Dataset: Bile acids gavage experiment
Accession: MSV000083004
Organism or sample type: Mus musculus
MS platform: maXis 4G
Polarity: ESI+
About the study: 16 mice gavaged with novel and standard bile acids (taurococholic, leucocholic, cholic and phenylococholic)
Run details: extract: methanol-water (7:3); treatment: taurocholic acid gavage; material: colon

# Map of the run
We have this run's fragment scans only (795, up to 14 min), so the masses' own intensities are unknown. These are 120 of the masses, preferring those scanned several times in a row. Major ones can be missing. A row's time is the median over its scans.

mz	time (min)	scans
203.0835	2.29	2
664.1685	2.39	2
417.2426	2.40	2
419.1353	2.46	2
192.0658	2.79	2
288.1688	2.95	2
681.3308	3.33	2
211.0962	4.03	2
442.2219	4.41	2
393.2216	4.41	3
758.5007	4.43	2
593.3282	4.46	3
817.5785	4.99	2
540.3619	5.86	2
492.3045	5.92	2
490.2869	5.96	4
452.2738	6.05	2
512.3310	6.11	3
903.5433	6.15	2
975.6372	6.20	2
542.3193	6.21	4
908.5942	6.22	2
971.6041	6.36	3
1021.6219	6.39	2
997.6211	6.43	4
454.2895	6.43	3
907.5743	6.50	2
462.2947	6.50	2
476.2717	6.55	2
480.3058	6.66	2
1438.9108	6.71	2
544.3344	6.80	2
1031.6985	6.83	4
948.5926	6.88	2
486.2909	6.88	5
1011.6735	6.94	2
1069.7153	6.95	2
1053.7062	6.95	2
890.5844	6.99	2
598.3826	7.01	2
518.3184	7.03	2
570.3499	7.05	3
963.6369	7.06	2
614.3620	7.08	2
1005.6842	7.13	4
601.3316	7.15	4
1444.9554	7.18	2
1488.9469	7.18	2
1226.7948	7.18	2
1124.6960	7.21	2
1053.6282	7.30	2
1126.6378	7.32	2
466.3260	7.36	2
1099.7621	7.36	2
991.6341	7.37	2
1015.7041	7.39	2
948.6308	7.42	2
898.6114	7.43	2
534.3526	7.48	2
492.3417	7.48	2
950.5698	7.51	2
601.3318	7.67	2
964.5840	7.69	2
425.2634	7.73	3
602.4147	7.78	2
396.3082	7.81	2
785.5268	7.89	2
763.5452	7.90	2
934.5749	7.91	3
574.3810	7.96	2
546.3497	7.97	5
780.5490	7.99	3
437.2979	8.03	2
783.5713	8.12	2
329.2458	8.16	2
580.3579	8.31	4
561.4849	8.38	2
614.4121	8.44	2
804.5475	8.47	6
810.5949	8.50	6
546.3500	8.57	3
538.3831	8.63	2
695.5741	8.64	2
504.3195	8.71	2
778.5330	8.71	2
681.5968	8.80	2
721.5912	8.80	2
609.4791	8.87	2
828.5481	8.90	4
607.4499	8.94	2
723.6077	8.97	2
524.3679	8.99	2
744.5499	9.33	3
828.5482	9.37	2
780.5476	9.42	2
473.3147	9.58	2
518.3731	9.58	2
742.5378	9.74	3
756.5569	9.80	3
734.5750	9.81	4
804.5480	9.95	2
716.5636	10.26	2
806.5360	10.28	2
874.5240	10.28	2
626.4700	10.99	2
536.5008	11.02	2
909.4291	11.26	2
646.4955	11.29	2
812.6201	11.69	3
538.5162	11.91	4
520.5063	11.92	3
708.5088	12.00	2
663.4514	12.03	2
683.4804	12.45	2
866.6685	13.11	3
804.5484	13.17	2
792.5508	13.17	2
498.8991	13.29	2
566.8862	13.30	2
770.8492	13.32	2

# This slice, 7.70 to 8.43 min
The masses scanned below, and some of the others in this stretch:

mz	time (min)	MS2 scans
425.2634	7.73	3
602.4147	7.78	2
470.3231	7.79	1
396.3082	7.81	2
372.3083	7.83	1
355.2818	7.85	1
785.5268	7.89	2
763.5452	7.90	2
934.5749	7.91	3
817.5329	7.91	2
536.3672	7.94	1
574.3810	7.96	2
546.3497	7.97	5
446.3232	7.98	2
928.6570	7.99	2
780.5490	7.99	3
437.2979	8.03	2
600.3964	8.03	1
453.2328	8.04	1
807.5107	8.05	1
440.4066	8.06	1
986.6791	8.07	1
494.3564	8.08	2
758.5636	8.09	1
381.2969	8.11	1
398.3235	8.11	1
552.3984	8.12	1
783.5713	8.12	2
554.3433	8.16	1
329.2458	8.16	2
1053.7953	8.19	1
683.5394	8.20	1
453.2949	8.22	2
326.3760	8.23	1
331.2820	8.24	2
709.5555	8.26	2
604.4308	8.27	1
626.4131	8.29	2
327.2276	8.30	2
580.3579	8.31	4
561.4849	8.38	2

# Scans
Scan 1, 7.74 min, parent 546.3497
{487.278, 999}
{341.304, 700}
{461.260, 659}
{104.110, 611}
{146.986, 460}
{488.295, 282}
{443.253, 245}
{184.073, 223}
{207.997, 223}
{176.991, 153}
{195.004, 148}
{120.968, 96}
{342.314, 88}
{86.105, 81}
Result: The ion is C26H54NNaO7P+. This ion alone may not settle the call.

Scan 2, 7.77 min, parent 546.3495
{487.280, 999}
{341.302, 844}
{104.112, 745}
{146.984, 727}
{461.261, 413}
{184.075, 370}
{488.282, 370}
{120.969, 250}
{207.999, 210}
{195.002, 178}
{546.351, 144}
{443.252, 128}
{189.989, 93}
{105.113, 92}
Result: A weak lead: LPC 18:0, C26H54NO7P, [M+Na]+.
Assigned peaks: 546.351 precursor | 487.280 C23H45NaO7P+ loss of C3H9N | 443.252 C21H41NaO6P+ | 195.002 C3H9NaO6P+ | 184.075 C12H10NO+ | 146.984 C4H4O4P+ | 120.969 C2H2O4P+

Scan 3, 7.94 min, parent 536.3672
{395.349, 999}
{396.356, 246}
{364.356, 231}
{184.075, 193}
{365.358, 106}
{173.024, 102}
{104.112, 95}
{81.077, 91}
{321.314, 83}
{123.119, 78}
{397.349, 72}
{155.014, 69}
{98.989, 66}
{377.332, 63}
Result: Tentative composition C27H55NO7P+. A better scan would help confirm this.

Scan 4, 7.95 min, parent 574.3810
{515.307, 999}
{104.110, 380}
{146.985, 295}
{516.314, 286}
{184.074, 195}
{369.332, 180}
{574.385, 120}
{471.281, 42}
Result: The ion is C28H58NNaO7P+.

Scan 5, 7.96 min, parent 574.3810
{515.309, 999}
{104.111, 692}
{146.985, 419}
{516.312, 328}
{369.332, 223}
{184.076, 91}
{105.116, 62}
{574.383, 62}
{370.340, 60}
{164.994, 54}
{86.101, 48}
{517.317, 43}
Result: Probably PC O-20:0, C28H58NO7P, as [M+Na]+. This ion alone may not settle the call.
Assigned peaks: 574.383 precursor | 515.309 C25H49NaO7P+ loss of C3H9N | 184.076 C12H10NO+ | 146.985 C4H4O4P+

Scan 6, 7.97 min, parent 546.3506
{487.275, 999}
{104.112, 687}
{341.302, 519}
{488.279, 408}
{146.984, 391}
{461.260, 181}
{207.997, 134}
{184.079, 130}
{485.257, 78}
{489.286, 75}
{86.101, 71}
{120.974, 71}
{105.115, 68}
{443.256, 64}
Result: Tentative composition C26H54NNaO7P+. This ion alone may not settle the call.

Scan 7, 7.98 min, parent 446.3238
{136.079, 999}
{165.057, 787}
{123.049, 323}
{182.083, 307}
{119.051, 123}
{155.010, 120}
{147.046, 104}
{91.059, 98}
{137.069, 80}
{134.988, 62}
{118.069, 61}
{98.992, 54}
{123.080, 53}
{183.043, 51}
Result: The ion is C27H44NO4+. A better scan would help confirm this. Much of the strong signal is not assigned to this ion.

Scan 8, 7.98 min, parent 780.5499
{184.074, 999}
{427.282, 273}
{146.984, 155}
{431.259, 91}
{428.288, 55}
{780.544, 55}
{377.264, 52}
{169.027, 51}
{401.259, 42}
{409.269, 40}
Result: The ion is C44H79NO8P+.

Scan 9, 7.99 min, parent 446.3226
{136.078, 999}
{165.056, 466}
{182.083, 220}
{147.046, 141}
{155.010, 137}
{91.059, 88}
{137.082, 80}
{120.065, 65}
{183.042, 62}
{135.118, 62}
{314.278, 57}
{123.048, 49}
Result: Tentative composition C27H44NO4+. A better scan would help confirm this. Much of the strong signal is not assigned to this ion.

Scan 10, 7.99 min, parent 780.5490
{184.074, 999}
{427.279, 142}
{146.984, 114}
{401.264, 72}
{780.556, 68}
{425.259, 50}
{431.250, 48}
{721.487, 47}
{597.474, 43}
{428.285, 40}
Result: The ion is C44H79NO8P+.

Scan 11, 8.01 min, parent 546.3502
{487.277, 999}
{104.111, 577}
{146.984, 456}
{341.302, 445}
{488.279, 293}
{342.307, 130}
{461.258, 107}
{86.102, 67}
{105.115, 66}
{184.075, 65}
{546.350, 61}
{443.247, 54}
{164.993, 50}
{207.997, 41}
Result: The ion is C26H54NNaO7P+. A better scan would help confirm this.

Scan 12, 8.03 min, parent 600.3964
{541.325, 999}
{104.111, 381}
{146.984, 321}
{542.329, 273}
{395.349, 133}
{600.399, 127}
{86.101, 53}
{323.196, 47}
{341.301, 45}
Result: C30H60NNaO7P+; most likely C30H60NO7P as [M+Na]+. No structure assigned.
Assigned peaks: 600.399 precursor | 541.325 C27H51NaO7P+ loss of C3H9N | 395.349 C23H48NaO3+ | 146.984 C4H4O4P+

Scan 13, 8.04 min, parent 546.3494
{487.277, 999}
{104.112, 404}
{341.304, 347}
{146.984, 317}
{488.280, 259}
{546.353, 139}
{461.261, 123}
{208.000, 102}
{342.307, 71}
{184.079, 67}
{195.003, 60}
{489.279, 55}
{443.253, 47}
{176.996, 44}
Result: The ion is C26H54NNaO7P+. A better scan would help confirm this.

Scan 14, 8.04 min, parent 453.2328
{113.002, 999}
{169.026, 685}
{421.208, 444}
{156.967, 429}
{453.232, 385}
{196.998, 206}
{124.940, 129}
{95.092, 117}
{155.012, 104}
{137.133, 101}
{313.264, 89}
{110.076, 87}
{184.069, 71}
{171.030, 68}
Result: Losses from the precursor: CH4O to 421.208. Small ions: 137.133 C10H17+.

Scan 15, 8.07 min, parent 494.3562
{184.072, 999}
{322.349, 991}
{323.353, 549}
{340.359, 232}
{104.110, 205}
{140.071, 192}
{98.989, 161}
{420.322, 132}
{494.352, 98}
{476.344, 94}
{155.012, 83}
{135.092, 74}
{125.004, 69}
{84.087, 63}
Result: The ion is C25H53NO6P+. A better scan would help confirm this.

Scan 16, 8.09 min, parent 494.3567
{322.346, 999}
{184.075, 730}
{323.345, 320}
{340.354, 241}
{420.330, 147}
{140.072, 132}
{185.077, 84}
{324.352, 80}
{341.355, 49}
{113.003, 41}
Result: The ion is C25H53NO6P+. A better scan would help confirm this.

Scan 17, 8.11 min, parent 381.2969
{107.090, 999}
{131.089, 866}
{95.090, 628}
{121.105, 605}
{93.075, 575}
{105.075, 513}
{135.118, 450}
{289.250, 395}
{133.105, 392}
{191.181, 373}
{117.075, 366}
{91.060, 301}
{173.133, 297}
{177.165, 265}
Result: Tentative composition C23H41O4+. Much of the strong signal is not assigned to this ion.

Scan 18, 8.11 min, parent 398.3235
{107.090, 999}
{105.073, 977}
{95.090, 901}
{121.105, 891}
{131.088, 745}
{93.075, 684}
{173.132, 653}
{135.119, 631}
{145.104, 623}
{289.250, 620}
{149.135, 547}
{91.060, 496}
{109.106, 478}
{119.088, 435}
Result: The ion is C23H44NO4+. Much of the strong signal is not assigned to this ion.

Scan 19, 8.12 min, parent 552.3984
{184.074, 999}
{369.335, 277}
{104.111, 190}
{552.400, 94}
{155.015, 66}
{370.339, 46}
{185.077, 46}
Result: C28H59NO7P+; most likely C28H58NO7P as [M+H]+. No structure assigned. Likely class: Glycerophospholipids. A better scan would help confirm this.
Assigned peaks: 552.400 precursor | 369.335 C23H45O3+ | 184.074 C5H15NO4P+

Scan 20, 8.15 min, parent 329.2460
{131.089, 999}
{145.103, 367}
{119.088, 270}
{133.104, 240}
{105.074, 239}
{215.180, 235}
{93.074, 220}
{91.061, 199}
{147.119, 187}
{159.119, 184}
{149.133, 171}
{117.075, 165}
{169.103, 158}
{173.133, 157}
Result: The ion is C22H33O2+. Much of the strong signal is not assigned to this ion.

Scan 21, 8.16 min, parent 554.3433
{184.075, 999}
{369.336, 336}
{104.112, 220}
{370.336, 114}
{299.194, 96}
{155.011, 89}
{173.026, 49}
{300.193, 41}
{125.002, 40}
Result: Probably LPS 20:0, C26H52NO9P, as [M+H]+.
Assigned peaks: 369.336 C23H45O3+ | 300.193 C12H31NO5P+ | 184.075 C12H10NO+ | 155.011 C3H8O5P+

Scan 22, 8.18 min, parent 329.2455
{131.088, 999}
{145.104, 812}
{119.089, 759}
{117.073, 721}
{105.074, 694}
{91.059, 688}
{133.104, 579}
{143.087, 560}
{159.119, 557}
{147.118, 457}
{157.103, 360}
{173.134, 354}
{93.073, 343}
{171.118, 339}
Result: The ion is C22H33O2+. Much of the strong signal is not assigned to this ion.

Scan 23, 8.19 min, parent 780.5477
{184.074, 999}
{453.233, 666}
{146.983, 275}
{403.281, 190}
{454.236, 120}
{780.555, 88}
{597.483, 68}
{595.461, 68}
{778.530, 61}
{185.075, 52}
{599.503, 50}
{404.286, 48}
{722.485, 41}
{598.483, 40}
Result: C44H79NO8P+; most likely C44H78NO8P as [M+H]+. No structure assigned.
Assigned peaks: 780.555 precursor | 599.503 C39H67O4+ | 184.074 C5H15NO4P+ | 146.983 C4H4O4P+

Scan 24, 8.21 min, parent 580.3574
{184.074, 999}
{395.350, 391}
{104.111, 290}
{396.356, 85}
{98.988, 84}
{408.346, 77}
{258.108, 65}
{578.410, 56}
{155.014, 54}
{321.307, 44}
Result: A weak lead: LPS 22:1, C28H54NO9P, [M+H]+.
Assigned peaks: 408.346 C25H46NO3+ | 395.350 C25H47O3+ | 184.074 C5H15NO4P+

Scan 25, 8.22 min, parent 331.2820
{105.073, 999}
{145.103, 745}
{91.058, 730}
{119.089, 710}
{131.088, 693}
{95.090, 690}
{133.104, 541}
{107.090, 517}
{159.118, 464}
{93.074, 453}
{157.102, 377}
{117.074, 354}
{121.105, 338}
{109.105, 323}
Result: The ion is C19H39O4+. A better scan would help confirm this. Much of the strong signal is not assigned to this ion.

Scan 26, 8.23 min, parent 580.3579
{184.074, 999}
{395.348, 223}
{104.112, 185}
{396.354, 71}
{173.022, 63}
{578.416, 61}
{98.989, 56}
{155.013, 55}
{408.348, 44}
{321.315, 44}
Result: A weak lead: LPS 22:1, C28H54NO9P, [M+H]+.
Assigned peaks: 408.348 C25H46NO3+ | 321.315 C22H41O+ | 184.074 C5H15NO4P+ | 173.022 C3H10O6P+

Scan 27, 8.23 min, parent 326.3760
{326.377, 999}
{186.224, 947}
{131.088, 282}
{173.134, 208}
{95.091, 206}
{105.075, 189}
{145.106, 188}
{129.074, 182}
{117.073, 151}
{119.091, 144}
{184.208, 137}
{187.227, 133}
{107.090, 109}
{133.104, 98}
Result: Tentative composition C22H48N+. Much of the strong signal is not assigned to this ion.

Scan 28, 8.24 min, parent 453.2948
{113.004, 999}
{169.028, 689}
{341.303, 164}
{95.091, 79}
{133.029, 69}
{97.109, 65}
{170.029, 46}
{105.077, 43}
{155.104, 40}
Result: Tentative composition C22H46O7P+. This ion alone may not settle the call. Much of the strong signal is not assigned to this ion.

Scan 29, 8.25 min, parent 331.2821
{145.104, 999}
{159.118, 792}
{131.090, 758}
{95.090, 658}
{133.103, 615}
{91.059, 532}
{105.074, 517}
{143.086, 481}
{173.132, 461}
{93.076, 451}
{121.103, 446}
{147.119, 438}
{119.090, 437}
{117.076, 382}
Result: The ion is C19H39O4+. A better scan would help confirm this. Much of the strong signal is not assigned to this ion.

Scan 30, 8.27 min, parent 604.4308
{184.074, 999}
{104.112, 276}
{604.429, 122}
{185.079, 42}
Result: Probably LPC 24:2, C32H62NO7P, as [M+H]+.
Assigned peaks: 604.429 precursor | 184.074 C5H15NO4P+

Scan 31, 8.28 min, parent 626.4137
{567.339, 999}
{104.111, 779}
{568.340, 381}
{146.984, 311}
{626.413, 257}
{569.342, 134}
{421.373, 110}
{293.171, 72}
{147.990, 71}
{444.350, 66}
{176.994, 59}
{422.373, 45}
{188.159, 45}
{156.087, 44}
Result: Appears at about the same time as scan 30, and together they fit one molecule, C32H62NO7P, as [M+H]+ there and [M+Na]+ here. Probably LPC 24:2, C32H62NO7P, as [M+Na]+.
Assigned peaks: 626.413 precursor | 568.340 C28H52NNaO7P+ loss of C4H10 | 567.339 C29H53NaO7P+ loss of C3H9N | 293.171 C15H26NaO4+ | 146.984 C4H4O4P+

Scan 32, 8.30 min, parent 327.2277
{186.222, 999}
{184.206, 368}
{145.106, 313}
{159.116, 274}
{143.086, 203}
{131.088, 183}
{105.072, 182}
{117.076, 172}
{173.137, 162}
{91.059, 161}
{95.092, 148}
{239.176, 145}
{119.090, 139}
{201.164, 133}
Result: Tentative composition C20H32NaO2+.

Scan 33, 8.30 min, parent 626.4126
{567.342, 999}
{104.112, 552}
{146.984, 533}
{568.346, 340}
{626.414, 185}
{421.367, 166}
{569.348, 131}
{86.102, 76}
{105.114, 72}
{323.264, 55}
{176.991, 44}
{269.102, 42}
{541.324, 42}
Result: Comes out with scan 30, and the two masses fit one molecule, C32H62NO7P, as [M+H]+ there and [M+Na]+ here. A weak lead: LPC 24:2, C32H62NO7P, [M+Na]+.
Assigned peaks: 626.414 precursor | 567.342 C29H53NaO7P+ loss of C3H9N | 541.324 C27H51NaO7P+ loss of C5H11N | 146.984 C4H4O4P+

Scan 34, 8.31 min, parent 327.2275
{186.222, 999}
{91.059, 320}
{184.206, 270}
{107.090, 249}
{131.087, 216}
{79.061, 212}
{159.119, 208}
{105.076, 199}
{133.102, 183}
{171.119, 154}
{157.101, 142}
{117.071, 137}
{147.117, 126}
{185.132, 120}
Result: Tentative composition C20H32NaO2+. Much of the strong signal is not assigned to this ion.

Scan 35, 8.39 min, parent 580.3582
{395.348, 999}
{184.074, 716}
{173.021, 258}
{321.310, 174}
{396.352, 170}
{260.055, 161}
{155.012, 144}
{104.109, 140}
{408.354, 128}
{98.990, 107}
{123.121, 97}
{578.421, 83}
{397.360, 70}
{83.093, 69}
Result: The ion is C28H55NO9P+. A better scan would help confirm this.

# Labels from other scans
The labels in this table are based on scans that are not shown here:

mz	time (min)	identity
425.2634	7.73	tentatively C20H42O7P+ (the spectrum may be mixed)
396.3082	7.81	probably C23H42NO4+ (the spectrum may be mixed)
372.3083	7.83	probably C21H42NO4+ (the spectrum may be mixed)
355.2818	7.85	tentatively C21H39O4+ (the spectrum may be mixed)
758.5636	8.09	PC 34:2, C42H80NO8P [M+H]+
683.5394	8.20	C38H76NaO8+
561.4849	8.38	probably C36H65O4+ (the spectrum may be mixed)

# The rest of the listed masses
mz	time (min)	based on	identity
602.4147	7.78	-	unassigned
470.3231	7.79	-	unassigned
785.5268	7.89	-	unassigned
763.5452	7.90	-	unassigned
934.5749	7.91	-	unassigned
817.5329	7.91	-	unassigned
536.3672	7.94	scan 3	tentatively C27H55NO7P+
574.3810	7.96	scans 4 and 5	likely PC O-20:0, C28H58NO7P [M+Na]+
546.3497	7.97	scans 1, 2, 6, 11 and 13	tentatively LPC 18:0, C26H54NO7P [M+Na]+
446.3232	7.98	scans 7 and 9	probably C27H44NO4+ (the spectrum may be mixed)
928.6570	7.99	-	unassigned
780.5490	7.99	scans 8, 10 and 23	probably C44H78NO8P [M+H]+
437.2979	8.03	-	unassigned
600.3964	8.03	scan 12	probably C30H60NO7P [M+Na]+
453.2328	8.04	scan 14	unassigned
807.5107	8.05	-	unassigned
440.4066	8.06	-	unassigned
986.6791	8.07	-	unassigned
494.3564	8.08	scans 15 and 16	probably C25H53NO6P+
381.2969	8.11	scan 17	tentatively C23H41O4+ (the spectrum may be mixed)
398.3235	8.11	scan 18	probably C23H44NO4+ (the spectrum may be mixed)
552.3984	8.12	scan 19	probably C28H58NO7P [M+H]+
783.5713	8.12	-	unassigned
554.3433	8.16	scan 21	likely LPS 20:0, C26H52NO9P [M+H]+
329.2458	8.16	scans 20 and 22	probably C22H33O2+ (the spectrum may be mixed)
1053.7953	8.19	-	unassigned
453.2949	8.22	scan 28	tentatively C22H46O7P+ (the spectrum may be mixed)
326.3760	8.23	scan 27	tentatively C22H48N+ (the spectrum may be mixed)
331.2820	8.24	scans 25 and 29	probably C19H39O4+ (the spectrum may be mixed)
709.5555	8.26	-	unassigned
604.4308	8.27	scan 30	likely LPC 24:2, C32H62NO7P [M+H]+
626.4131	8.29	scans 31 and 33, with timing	probably [M+Na]+ of the molecule that gives 604.4308 (likely LPC 24:2)
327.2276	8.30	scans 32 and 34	tentatively C20H32NaO2+
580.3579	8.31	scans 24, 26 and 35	tentatively LPS 22:1, C28H54NO9P [M+H]+

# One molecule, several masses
- At 8.27 min, 2 masses probably come from one molecule, likely LPC 24:2 (C32H62NO7P): 604.4308 [M+H]+ and 626.4131 [M+Na]+.